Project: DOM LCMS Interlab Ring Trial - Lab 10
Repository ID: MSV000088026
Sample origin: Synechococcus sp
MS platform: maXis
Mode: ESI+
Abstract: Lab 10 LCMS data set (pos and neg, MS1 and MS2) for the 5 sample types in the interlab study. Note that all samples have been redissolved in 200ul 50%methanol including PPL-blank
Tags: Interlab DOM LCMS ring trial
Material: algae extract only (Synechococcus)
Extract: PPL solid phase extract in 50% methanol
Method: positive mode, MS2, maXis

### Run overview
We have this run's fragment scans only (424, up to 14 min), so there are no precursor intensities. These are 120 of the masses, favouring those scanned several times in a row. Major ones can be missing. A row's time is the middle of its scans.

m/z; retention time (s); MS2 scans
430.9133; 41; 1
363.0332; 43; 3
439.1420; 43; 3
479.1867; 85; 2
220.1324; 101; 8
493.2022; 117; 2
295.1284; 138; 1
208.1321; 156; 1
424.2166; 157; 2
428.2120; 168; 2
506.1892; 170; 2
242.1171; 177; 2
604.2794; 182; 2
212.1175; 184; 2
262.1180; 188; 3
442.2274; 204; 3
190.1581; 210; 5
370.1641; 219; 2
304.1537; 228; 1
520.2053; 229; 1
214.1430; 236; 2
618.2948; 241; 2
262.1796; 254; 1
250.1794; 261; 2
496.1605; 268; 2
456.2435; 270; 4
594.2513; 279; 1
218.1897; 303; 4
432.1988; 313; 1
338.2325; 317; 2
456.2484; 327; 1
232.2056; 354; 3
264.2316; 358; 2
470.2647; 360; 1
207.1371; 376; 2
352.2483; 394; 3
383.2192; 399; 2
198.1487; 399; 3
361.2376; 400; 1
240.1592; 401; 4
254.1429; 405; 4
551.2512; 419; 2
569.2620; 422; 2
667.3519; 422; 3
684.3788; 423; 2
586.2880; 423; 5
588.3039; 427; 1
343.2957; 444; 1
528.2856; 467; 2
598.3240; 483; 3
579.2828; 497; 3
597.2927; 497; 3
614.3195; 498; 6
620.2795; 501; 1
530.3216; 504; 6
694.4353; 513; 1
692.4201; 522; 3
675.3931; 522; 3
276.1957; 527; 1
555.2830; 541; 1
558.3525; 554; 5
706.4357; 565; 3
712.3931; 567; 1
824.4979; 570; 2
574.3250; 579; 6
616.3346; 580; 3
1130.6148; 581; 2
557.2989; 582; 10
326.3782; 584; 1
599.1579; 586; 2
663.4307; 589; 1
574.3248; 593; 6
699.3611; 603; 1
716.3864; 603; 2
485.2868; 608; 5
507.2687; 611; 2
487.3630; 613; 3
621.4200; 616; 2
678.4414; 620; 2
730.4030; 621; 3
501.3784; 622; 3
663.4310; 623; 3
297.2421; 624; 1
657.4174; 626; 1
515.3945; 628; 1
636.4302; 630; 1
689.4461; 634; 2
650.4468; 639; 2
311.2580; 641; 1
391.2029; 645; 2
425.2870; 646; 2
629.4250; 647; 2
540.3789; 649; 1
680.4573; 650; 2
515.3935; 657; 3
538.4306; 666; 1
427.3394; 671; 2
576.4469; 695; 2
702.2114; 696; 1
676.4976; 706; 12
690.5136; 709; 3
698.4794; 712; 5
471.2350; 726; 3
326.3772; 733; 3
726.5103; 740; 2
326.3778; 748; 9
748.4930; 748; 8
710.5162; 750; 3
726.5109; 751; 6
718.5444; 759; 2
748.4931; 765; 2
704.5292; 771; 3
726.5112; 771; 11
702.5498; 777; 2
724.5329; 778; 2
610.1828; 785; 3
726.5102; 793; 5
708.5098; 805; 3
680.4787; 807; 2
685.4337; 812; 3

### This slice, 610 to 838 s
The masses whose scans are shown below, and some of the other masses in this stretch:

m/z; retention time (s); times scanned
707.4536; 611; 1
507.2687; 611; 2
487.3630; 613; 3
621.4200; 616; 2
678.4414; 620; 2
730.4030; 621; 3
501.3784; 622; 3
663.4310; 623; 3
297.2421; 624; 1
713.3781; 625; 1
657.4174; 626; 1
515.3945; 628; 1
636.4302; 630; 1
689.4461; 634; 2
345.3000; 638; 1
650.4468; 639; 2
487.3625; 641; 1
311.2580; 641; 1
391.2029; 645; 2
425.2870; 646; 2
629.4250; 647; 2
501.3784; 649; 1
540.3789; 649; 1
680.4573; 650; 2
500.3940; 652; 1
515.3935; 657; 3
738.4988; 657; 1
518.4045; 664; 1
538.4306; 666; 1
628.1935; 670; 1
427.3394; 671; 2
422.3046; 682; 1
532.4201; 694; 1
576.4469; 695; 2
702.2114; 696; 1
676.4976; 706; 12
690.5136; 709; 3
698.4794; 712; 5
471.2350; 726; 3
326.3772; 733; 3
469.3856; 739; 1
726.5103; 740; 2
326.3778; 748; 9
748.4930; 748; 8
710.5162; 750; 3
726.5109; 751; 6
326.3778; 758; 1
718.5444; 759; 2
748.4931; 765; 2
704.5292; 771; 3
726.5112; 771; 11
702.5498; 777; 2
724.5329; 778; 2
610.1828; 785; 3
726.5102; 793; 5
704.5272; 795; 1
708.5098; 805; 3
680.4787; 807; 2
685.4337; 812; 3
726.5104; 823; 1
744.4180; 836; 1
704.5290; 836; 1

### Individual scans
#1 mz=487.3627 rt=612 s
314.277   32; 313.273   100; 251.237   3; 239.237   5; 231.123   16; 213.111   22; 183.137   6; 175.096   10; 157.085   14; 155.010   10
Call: Ion formula probably C27H51O7+.
Fragment ions:
- 157.085 C8H13O3+
- 175.096 C8H15O4+
- 183.137 C11H19O2+
- 213.111 C11H17O4+
- 231.123 C11H19O5+
- 239.237 C16H31O+
- 313.273 C19H37O3+

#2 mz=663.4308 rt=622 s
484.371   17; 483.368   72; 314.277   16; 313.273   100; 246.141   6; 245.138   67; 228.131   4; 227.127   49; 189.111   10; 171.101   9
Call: Likely formula C34H62O12 ([M+H]+, ion C34H63O12+). Estimated probability 0.80.
Fragment ions:
- 171.101 C9H15O3+
- 189.111 C9H17O4+
- 227.127 C12H19O4+
- 245.138 C12H21O5+
- 313.273 C19H37O3+
- 483.368 C28H51O6+

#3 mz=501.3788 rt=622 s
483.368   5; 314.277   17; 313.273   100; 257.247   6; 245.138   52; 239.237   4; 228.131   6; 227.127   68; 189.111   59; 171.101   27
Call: Ion formula probably C28H53O7+.
Fragment ions:
- 171.101 C9H15O3+
- 189.111 C9H17O4+
- 227.127 C12H19O4+
- 239.237 C16H31O+
- 245.138 C12H21O5+
- 257.247 C16H33O2+
- 313.273 C19H37O3+
- 483.368 C28H51O6+

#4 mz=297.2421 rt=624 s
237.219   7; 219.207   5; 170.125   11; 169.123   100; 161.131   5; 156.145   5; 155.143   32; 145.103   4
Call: Ion formula probably C18H33O3+. Estimated probability 0.51.
Fragment ions:
- 155.143 C10H19O+
- 161.131 C12H17+
- 169.123 C10H17O2+

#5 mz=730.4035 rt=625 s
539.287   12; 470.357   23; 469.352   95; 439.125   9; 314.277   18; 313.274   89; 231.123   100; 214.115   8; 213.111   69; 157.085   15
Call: A weak lead: SQDG 24:1;O2, C33H60O14S, [M+NH4]+. Estimated probability 0.66.
Fragment ions:
- 157.085 C8H13O3+
- 213.111 C11H17O4+
- 231.123 C11H19O5+
- 313.274 C19H37O3+
- 469.352 C27H49O6+
- 539.287 C25H47O10S+

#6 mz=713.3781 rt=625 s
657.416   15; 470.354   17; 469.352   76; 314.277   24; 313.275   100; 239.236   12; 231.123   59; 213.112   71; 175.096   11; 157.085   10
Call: Comes out with scan 5, and the two masses fit one molecule, C33H60O14S, as [M+NH4]+ there and [M+H]+ here. The ion is then C33H61O14S+.
Fragment ions:
- 157.085 C8H13O3+
- 175.096 C8H15O4+
- 213.112 C11H17O4+
- 231.123 C11H19O5+
- 239.236 C16H31O+
- 469.352 C27H49O6+

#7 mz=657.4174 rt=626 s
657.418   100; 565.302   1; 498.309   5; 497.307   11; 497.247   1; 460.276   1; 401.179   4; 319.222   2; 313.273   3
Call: No annotation.

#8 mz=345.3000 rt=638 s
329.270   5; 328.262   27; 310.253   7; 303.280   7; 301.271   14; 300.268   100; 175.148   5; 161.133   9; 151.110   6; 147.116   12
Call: Ion formula probably C20H41O4+. This ion alone may not settle the call.

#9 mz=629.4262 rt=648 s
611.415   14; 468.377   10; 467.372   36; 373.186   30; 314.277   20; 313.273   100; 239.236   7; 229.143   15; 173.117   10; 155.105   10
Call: Ion formula probably C34H61O10+.
Fragment ions:
- 155.105 C9H15O2+
- 173.117 C9H17O3+
- 229.143 C12H21O4+
- 239.236 C16H31O+
- 313.273 C19H37O3+
- 373.186 C18H29O8+
- 467.372 C28H51O5+
- 611.415 C34H59O9+

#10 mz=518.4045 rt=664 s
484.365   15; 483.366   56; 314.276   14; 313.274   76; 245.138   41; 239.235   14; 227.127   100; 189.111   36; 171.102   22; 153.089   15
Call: Ion formula probably C28H56NO7+.
Fragment ions:
- 171.102 C9H15O3+
- 189.111 C9H17O4+
- 227.127 C12H19O4+
- 239.235 C16H31O+
- 245.138 C12H21O5+
- 313.274 C19H37O3+
- 483.366 C28H51O6+

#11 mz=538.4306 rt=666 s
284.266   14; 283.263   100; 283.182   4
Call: Ion formula probably C28H60NO8+. Estimated probability 0.72.
Fragment ions:
- 283.263 C18H35O2+

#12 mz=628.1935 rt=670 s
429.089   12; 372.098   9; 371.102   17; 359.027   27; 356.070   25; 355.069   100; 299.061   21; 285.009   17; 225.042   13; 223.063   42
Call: Likely siloxane background ion. Estimated probability 0.95.

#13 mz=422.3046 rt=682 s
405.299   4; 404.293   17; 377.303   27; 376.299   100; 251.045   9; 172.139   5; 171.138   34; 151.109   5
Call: Neutral losses: H2O to 404.293, CH2O2 to 376.299.

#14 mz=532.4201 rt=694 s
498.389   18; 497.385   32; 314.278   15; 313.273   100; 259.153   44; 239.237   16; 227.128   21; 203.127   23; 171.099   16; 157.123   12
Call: Likely formula C29H54O7 ([M+NH4]+, ion C29H58NO7+). Estimated probability 0.92. Class: Glycerolipids.
Ranked candidates for C29H54O7 [M+NH4]+:
- CCCCCCCCCCCCCCCC(=O)OCC(CO)OC(=O)CCCCCCCC(=O)OC (in silico): 5%
- CCCCCCCCCCCCCCCC(=O)OC(CO)COC(=O)CCCCCCCC(=O)OC (in silico): 5%
- not listed: 90%
Fragment ions:
- 157.123 C9H17O2+
- 203.127 C10H19O4+
- 227.128 C12H19O4+
- 239.237 C16H31O+
- 259.153 C13H23O5+
- 313.273 C19H37O3+
- 497.385 C29H53O6+

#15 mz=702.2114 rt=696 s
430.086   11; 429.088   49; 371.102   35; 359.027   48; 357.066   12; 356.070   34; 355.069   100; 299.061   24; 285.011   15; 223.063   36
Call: Likely siloxane background ion. Estimated probability 0.95.

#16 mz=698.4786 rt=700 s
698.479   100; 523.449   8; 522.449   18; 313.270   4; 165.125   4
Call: Likely formula C36H69NO10 ([M+Na]+, ion C36H69NNaO10+). This ion alone may not settle the call. Estimated probability 0.82.
Fragment ions:
- 165.125 C9H18NaO+
- 698.479 C36H69NNaO10+ precursor

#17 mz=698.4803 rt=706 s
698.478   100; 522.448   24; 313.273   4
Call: Likely formula C36H69NO10 ([M+Na]+, ion C36H69NNaO10+). This ion alone may not settle the call. Estimated probability 0.90.
Fragment ions:
- 313.273 C19H37O3+
- 522.448 C30H61NNaO4+
- 698.478 C36H69NNaO10+ precursor

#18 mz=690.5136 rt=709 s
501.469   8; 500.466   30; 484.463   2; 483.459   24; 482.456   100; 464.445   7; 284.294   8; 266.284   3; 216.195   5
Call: Likely the lipid HexCer 31:1;O4 (C37H71NO10, [M+H]+). Estimated probability 0.76.
Fragment ions:
- 216.195 C12H26NO2+
- 284.294 C18H38NO+
- 464.445 C30H58NO2+
- 482.456 C30H60NO3+
- 500.466 C30H62NO4+

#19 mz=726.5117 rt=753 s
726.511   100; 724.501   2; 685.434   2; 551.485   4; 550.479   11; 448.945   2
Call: [M+Na]+ of C38H73NO10; probably Alpha-Galactouronosylceramide II, CCCCCCCCCCCCCCCC(O)C(COC1OC(C(=O)O)C(O)C(O)C1O)NC(=O)C(O)CCCCCCCCCCCC or a near isomer. Estimated probability 0.70. Class: Sphingolipids.
Fragment ions:
- 550.479 C32H65NNaO4+
- 726.511 C38H73NNaO10+ precursor

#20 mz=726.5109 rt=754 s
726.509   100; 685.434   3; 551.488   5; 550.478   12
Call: Likely formula C38H73NO10 ([M+Na]+, ion C38H73NNaO10+). Estimated probability 0.82. Class: Sphingolipids.
Fragment ions:
- 550.478 C32H65NNaO4+
- 726.509 C38H73NNaO10+ precursor

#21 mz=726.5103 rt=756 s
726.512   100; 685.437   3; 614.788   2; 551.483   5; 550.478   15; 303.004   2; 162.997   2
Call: Likely formula C38H73NO10 ([M+Na]+, ion C38H73NNaO10+). Estimated probability 0.81. Class: Sphingolipids.
Fragment ions:
- 550.478 C32H65NNaO4+
- 726.512 C38H73NNaO10+ precursor

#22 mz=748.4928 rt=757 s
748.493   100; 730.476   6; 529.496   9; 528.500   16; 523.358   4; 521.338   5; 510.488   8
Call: Appears at about the same time as scan 19, and the two masses fit one molecule, C38H73NO10, as [M+Na]+ there and [M+2Na-H]+ here. From this scan alone: Formula candidates: C42H71NO8P+, score 0.20.

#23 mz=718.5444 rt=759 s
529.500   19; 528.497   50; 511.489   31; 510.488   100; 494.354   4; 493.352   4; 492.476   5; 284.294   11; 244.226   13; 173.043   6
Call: Likely formula C39H75NO10 ([M+H]+, ion C39H76NO10+). Estimated probability 0.85. Class: Sphingolipids.
Ranked candidates for C39H75NO10 [M+H]+:
- CCCCCCCCCCCCCCCC(O)C(COC1OC(C(=O)OC)C(O)C(O)C1O)NC(=O)C(O)CCCCCCCCCCCC: 16%
- not listed: 84%
Fragment ions:
- 173.043 C7H9O5+
- 244.226 C14H30NO2+
- 284.294 C18H38NO+
- 492.476 C32H62NO2+
- 510.488 C32H64NO3+
- 528.497 C32H66NO4+

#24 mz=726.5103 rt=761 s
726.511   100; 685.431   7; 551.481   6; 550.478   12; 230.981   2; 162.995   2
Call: Ion formula probably C38H73NNaO10+. Estimated probability 0.55. Class: Sphingolipids.
Ranked candidates for C38H73NO10 [M+Na]+:
- Alpha-Galactouronosylceramide II, CCCCCCCCCCCCCCCC(O)C(COC1OC(C(=O)O)C(O)C(O)C1O)NC(=O)C(O)CCCCCCCCCCCC: 41%
- not listed: 59%
Fragment ions:
- 550.478 C32H65NNaO4+
- 726.511 C38H73NNaO10+ precursor

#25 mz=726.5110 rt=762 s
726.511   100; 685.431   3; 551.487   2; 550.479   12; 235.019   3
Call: Likely formula C38H73NO10 ([M+Na]+, ion C38H73NNaO10+). Estimated probability 0.81. Class: Sphingolipids.
Fragment ions:
- 550.479 C32H65NNaO4+
- 726.511 C38H73NNaO10+ precursor

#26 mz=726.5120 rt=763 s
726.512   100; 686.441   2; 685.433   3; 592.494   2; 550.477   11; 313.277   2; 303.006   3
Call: Likely formula C38H73NO10 ([M+Na]+, ion C38H73NNaO10+). Estimated probability 0.80. Class: Sphingolipids.
Ranked candidates for C38H73NO10 [M+Na]+:
- Alpha-Galactouronosylceramide II, CCCCCCCCCCCCCCCC(O)C(COC1OC(C(=O)O)C(O)C(O)C1O)NC(=O)C(O)CCCCCCCCCCCC: 39%
- CCCCCCCCCCCCCCC(O)C(O)C(COC1OC(C(=O)O)C(O)C(O)C1O)NC(=O)CCCCCCCCCCCCC (in silico): 7%
- not listed: 54%
Fragment ions:
- 313.277 C22H35N+•
- 550.477 C32H65NNaO4+
- 592.494 C36H66NO5+
- 726.512 C38H73NNaO10+ precursor

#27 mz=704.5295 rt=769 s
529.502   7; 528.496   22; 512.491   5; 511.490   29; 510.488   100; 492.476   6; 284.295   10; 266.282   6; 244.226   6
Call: Appears at about the same time as scan 25, and the two masses fit one molecule, C38H73NO10, as [M+Na]+ there and [M+H]+ here. [M+H]+ of C38H73NO10; a weak lead is Alpha-Galactouronosylceramide II, CCCCCCCCCCCCCCCC(O)C(COC1OC(C(=O)O)C(O)C(O)C1O)NC(=O)C(O)CCCCCCCCCCCC or something close to it. Estimated probability 0.67. Class: Sphingolipids.
Fragment ions:
- 244.226 C14H30NO2+
- 266.282 C18H36N+
- 284.295 C18H38NO+
- 492.476 C32H62NO2+
- 510.488 C32H64NO3+
- 528.496 C32H66NO4+

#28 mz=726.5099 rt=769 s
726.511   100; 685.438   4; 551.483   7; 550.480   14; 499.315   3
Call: Appears at about the same time as scan 27, and together they fit one molecule, C38H73NO10, as [M+H]+ there and [M+Na]+ here. The ion is then C38H73NNaO10+.

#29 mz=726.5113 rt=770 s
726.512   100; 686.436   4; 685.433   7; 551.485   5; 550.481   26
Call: Comes out with scan 27, and together they fit one molecule, C38H73NO10, as [M+H]+ there and [M+Na]+ here. So this ion is probably C38H73NNaO10+.

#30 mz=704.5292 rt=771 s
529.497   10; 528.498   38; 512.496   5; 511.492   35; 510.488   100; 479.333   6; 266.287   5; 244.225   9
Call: Appears at about the same time as scan 25, and the two masses fit one molecule, C38H73NO10, as [M+Na]+ there and [M+H]+ here. [M+H]+ of C38H73NO10; a weak lead is Alpha-Galactouronosylceramide II, CCCCCCCCCCCCCCCC(O)C(COC1OC(C(=O)O)C(O)C(O)C1O)NC(=O)C(O)CCCCCCCCCCCC or something close to it. Estimated probability 0.66. Class: Sphingolipids.
Fragment ions:
- 244.225 C14H30NO2+
- 510.488 C32H64NO3+
- 528.498 C32H66NO4+
- 529.497 C36H65O2+

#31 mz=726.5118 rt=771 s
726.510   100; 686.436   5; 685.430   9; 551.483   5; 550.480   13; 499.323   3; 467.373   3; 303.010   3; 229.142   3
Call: Elutes with scan 27, and the two masses fit one molecule, C38H73NO10, as [M+H]+ there and [M+Na]+ here. That would make the ion C38H73NNaO10+.

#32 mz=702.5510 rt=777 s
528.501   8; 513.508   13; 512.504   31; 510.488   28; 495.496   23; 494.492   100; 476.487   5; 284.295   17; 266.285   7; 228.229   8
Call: Ion formula probably C39H76NO9+. Estimated probability 0.51.
Fragment ions:
- 284.295 C18H38NO+
- 494.492 C32H64NO2+
- 510.488 C32H64NO3+
- 512.504 C32H66NO3+

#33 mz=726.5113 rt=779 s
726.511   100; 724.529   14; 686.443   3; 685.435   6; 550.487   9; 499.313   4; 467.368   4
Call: Elutes with scan 27, and the two masses fit one molecule, C38H73NO10, as [M+H]+ there and [M+Na]+ here. So this ion is probably C38H73NNaO10+.

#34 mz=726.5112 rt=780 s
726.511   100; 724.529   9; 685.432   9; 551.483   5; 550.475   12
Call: Appears at about the same time as scan 27, and the two masses fit one molecule, C38H73NO10, as [M+H]+ there and [M+Na]+ here. So this ion is probably C38H73NNaO10+.

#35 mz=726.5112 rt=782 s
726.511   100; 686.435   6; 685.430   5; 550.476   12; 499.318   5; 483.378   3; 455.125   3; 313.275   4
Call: This mass peaks at the same time as that of scan 27, and the two masses fit one molecule, C38H73NO10, as [M+H]+ there and [M+Na]+ here. So this ion is probably C38H73NNaO10+.

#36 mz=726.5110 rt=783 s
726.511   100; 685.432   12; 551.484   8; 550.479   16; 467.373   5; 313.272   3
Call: This mass peaks at the same time as that of scan 27, and together they fit one molecule, C38H73NO10, as [M+H]+ there and [M+Na]+ here. That would make the ion C38H73NNaO10+.
Ranked candidates for C38H73NO10 [M+Na]+:
- Alpha-Galactouronosylceramide II, CCCCCCCCCCCCCCCC(O)C(COC1OC(C(=O)O)C(O)C(O)C1O)NC(=O)C(O)CCCCCCCCCCCC: 24%
- CCCCCCCCCCCCCCC(O)C(O)C(COC1OC(C(=O)O)C(O)C(O)C1O)NC(=O)CCCCCCCCCCCCC (in silico): 5%
- not listed: 71%
Fragment ions:
- 313.272 C19H37O3+
- 467.373 C28H51O5+
- 550.479 C32H65NNaO4+
- 726.511 C38H73NNaO10+ precursor

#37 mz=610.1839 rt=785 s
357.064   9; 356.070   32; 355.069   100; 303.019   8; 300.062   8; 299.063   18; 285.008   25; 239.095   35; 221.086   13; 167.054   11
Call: Likely siloxane background ion. Estimated probability 0.95.

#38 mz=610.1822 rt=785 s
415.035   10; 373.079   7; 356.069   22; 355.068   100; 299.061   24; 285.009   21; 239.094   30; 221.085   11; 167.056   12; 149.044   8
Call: Likely siloxane background ion. Estimated probability 0.95.

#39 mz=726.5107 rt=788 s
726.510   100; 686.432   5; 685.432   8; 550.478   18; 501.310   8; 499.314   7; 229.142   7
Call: Ion formula probably C38H73NNaO10+. This scan alone may not settle the call.

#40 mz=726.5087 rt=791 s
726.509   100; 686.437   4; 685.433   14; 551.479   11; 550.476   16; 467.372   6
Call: Likely formula C38H73NO10 ([M+Na]+, ion C38H73NNaO10+). Estimated probability 0.81. Class: Sphingolipids.
Fragment ions:
- 467.372 C28H51O5+
- 550.476 C32H65NNaO4+
- 726.509 C38H73NNaO10+ precursor

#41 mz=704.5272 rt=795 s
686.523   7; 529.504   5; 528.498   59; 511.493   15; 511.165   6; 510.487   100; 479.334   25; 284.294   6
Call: Comes out with scan 40, and the two masses fit one molecule, C38H73NO10, as [M+Na]+ there and [M+H]+ here. [M+H]+ of C38H73NO10; a weak lead is Alpha-Galactouronosylceramide II, CCCCCCCCCCCCCCCC(O)C(COC1OC(C(=O)O)C(O)C(O)C1O)NC(=O)C(O)CCCCCCCCCCCC or something close to it. Estimated probability 0.64. Class: Sphingolipids.
Fragment ions:
- 284.294 C18H38NO+
- 510.487 C32H64NO3+
- 528.498 C32H66NO4+

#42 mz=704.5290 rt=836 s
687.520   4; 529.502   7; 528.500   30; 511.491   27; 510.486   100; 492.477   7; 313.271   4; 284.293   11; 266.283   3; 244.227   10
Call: [M+H]+ of C38H73NO10; a weak lead is Alpha-Galactouronosylceramide II, CCCCCCCCCCCCCCCC(O)C(COC1OC(C(=O)O)C(O)C(O)C1O)NC(=O)C(O)CCCCCCCCCCCC or something close to it. Estimated probability 0.52. Class: Sphingolipids.
Ranked candidates for C38H73NO10 [M+H]+:
- Alpha-Galactouronosylceramide II, CCCCCCCCCCCCCCCC(O)C(COC1OC(C(=O)O)C(O)C(O)C1O)NC(=O)C(O)CCCCCCCCCCCC: 44%
- not listed: 56%
Fragment ions:
- 244.227 C14H30NO2+
- 284.293 C18H38NO+
- 492.477 C32H62NO2+
- 510.486 C32H64NO3+

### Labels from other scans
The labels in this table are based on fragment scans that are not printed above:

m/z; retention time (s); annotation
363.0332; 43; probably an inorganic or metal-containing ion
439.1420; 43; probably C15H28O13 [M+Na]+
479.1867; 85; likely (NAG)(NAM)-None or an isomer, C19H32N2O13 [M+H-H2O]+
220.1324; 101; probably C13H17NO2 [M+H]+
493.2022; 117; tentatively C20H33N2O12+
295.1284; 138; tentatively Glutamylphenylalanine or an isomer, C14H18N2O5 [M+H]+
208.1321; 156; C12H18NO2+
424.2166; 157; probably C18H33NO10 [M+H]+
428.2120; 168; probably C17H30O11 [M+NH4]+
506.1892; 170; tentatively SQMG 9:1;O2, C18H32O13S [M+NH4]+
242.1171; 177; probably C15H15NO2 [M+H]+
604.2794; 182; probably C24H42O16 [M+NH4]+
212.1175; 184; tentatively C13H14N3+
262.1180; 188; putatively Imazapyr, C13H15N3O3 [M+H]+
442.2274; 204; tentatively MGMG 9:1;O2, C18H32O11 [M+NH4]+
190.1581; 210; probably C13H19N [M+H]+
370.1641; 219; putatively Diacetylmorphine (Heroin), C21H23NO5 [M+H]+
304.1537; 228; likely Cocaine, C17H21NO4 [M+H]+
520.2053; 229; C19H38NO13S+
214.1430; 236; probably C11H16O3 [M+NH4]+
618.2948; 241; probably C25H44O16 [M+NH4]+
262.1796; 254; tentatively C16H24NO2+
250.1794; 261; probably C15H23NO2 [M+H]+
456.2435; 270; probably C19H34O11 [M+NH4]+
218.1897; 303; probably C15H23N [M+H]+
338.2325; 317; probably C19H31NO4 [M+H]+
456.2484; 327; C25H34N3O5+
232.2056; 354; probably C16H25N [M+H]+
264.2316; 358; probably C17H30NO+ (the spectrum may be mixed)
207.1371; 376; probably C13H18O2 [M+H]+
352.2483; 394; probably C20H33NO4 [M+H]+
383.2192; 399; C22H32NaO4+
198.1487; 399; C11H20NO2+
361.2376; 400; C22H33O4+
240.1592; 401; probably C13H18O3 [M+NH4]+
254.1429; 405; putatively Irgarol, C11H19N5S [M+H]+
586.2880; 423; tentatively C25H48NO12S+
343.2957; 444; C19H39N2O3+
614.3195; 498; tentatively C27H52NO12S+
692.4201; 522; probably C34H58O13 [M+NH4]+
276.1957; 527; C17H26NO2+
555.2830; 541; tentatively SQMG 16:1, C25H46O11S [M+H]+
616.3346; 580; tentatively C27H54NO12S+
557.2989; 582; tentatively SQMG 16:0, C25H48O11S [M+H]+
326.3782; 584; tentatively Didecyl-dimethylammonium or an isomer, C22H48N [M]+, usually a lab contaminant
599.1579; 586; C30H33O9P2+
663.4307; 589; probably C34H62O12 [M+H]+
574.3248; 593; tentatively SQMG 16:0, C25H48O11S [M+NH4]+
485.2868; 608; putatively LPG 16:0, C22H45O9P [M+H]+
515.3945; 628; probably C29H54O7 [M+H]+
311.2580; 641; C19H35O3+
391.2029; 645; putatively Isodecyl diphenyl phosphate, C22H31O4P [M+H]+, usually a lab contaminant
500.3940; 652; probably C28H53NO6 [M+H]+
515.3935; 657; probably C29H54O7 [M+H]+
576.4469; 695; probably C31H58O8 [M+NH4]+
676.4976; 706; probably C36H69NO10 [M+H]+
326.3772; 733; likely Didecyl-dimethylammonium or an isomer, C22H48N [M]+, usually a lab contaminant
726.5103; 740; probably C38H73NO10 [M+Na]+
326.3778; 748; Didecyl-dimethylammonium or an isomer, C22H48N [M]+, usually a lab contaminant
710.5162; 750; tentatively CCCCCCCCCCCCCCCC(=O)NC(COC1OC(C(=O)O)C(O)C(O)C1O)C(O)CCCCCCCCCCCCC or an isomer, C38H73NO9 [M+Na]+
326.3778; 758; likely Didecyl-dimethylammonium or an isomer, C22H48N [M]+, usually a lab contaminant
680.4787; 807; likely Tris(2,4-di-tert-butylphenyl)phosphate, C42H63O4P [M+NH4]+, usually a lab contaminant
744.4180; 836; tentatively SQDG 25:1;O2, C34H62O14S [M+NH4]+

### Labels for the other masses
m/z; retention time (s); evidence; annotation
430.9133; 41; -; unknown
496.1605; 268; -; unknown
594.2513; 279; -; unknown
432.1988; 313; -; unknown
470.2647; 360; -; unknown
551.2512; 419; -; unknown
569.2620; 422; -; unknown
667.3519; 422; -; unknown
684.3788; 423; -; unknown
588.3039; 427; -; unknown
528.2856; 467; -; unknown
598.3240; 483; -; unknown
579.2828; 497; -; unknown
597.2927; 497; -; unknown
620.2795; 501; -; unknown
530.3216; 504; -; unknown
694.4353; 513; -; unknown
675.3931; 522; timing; probably [M+H]+ of the molecule that gives 692.4201 (C34H58O13)
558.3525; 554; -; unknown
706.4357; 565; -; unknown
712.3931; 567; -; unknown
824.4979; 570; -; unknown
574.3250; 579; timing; probably [M+NH4]+ of the molecule that gives 557.2989 (tentatively SQMG 16:0)
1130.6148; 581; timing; probably [2M+NH4]+ of the molecule that gives 557.2989 (tentatively SQMG 16:0)
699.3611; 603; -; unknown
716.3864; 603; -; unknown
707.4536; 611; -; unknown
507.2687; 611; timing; probably [M+Na]+ of the molecule that gives 485.2868 (putatively LPG 16:0)
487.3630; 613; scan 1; tentatively C27H51O7+
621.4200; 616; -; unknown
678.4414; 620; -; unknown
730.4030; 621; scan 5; tentatively SQDG 24:1;O2, C33H60O14S [M+NH4]+
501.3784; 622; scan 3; tentatively C28H53O7+
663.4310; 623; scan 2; probably C34H62O12 [M+H]+
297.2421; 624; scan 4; tentatively C18H33O3+
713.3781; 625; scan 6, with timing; probably [M+H]+ of the molecule that gives 730.4030 (tentatively SQDG 24:1;O2)
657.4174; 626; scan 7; unknown
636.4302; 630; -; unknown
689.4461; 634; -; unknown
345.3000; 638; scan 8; tentatively C20H41O4+
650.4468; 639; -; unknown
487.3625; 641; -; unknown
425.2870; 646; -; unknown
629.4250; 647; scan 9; tentatively C34H61O10+
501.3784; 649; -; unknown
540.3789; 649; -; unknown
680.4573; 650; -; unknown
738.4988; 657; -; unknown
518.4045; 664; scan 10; tentatively C28H56NO7+
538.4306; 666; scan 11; tentatively C28H60NO8+
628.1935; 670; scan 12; probably a siloxane background ion
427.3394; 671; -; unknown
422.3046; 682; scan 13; unknown
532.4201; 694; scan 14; probably C29H54O7 [M+NH4]+
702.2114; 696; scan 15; probably a siloxane background ion
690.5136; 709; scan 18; likely HexCer 31:1;O4, C37H71NO10 [M+H]+
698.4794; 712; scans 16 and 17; probably C36H69NO10 [M+Na]+
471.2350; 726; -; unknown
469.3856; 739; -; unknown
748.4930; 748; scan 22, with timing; probably [M+2Na-H]+ of the molecule that gives 726.5109 (likely Alpha-Galactouronosylceramide II or an isomer)
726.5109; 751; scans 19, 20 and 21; likely Alpha-Galactouronosylceramide II or an isomer, C38H73NO10 [M+Na]+
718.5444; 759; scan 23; probably C39H75NO10 [M+H]+
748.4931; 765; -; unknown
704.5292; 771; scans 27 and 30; tentatively Alpha-Galactouronosylceramide II or an isomer, C38H73NO10 [M+H]+
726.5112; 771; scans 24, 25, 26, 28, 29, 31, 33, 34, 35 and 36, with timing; probably [M+Na]+ of the molecule that gives 704.5292 (tentatively Alpha-Galactouronosylceramide II or an isomer)
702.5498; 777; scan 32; tentatively C39H76NO9+
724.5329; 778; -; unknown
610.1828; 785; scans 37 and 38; probably a siloxane background ion
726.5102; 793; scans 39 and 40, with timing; probably [M+Na]+ of the molecule that gives 704.5272 (tentatively Alpha-Galactouronosylceramide II or an isomer)
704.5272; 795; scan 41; tentatively Alpha-Galactouronosylceramide II or an isomer, C38H73NO10 [M+H]+
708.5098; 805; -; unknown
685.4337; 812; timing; probably [M+Na]+ of the molecule that gives 680.4787 (likely Tris(2,4-di-tert-butylphenyl)phosphate), usually a lab contaminant
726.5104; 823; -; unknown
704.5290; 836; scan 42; tentatively Alpha-Galactouronosylceramide II or an isomer, C38H73NO10 [M+H]+

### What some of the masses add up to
- At 522 s, 2 masses probably come from one molecule, C34H58O13: 692.4201 [M+NH4]+ and 675.3931 [M+H]+.
- At 582 s, 3 masses probably come from one molecule, tentatively SQMG 16:0 (C25H48O11S): 557.2989 [M+H]+, 574.3250 [M+NH4]+ and 1130.6148 [2M+NH4]+.
- At 608 s, 2 masses probably come from one molecule, putatively LPG 16:0 (C22H45O9P): 485.2868 [M+H]+ and 507.2687 [M+Na]+.
- At 621 s, 2 masses probably come from one molecule, tentatively SQDG 24:1;O2 (C33H60O14S): 730.4030 [M+NH4]+ and 713.3781 [M+H]+.
- At 751 s, 2 masses probably come from one molecule, likely Alpha-Galactouronosylceramide II or an isomer (C38H73NO10): 726.5109 [M+Na]+ and 748.4930 [M+2Na-H]+.
- At 771 s, 2 masses probably come from one molecule, tentatively Alpha-Galactouronosylceramide II or an isomer (C38H73NO10): 704.5292 [M+H]+ and 726.5112 [M+Na]+.
- At 795 s, 2 masses probably come from one molecule, tentatively Alpha-Galactouronosylceramide II or an isomer (C38H73NO10): 704.5272 [M+H]+ and 726.5102 [M+Na]+.
- At 807 s, 2 masses probably come from one molecule, likely Tris(2,4-di-tert-butylphenyl)phosphate (C42H63O4P), usually a lab contaminant: 680.4787 [M+NH4]+ and 685.4337 [M+Na]+.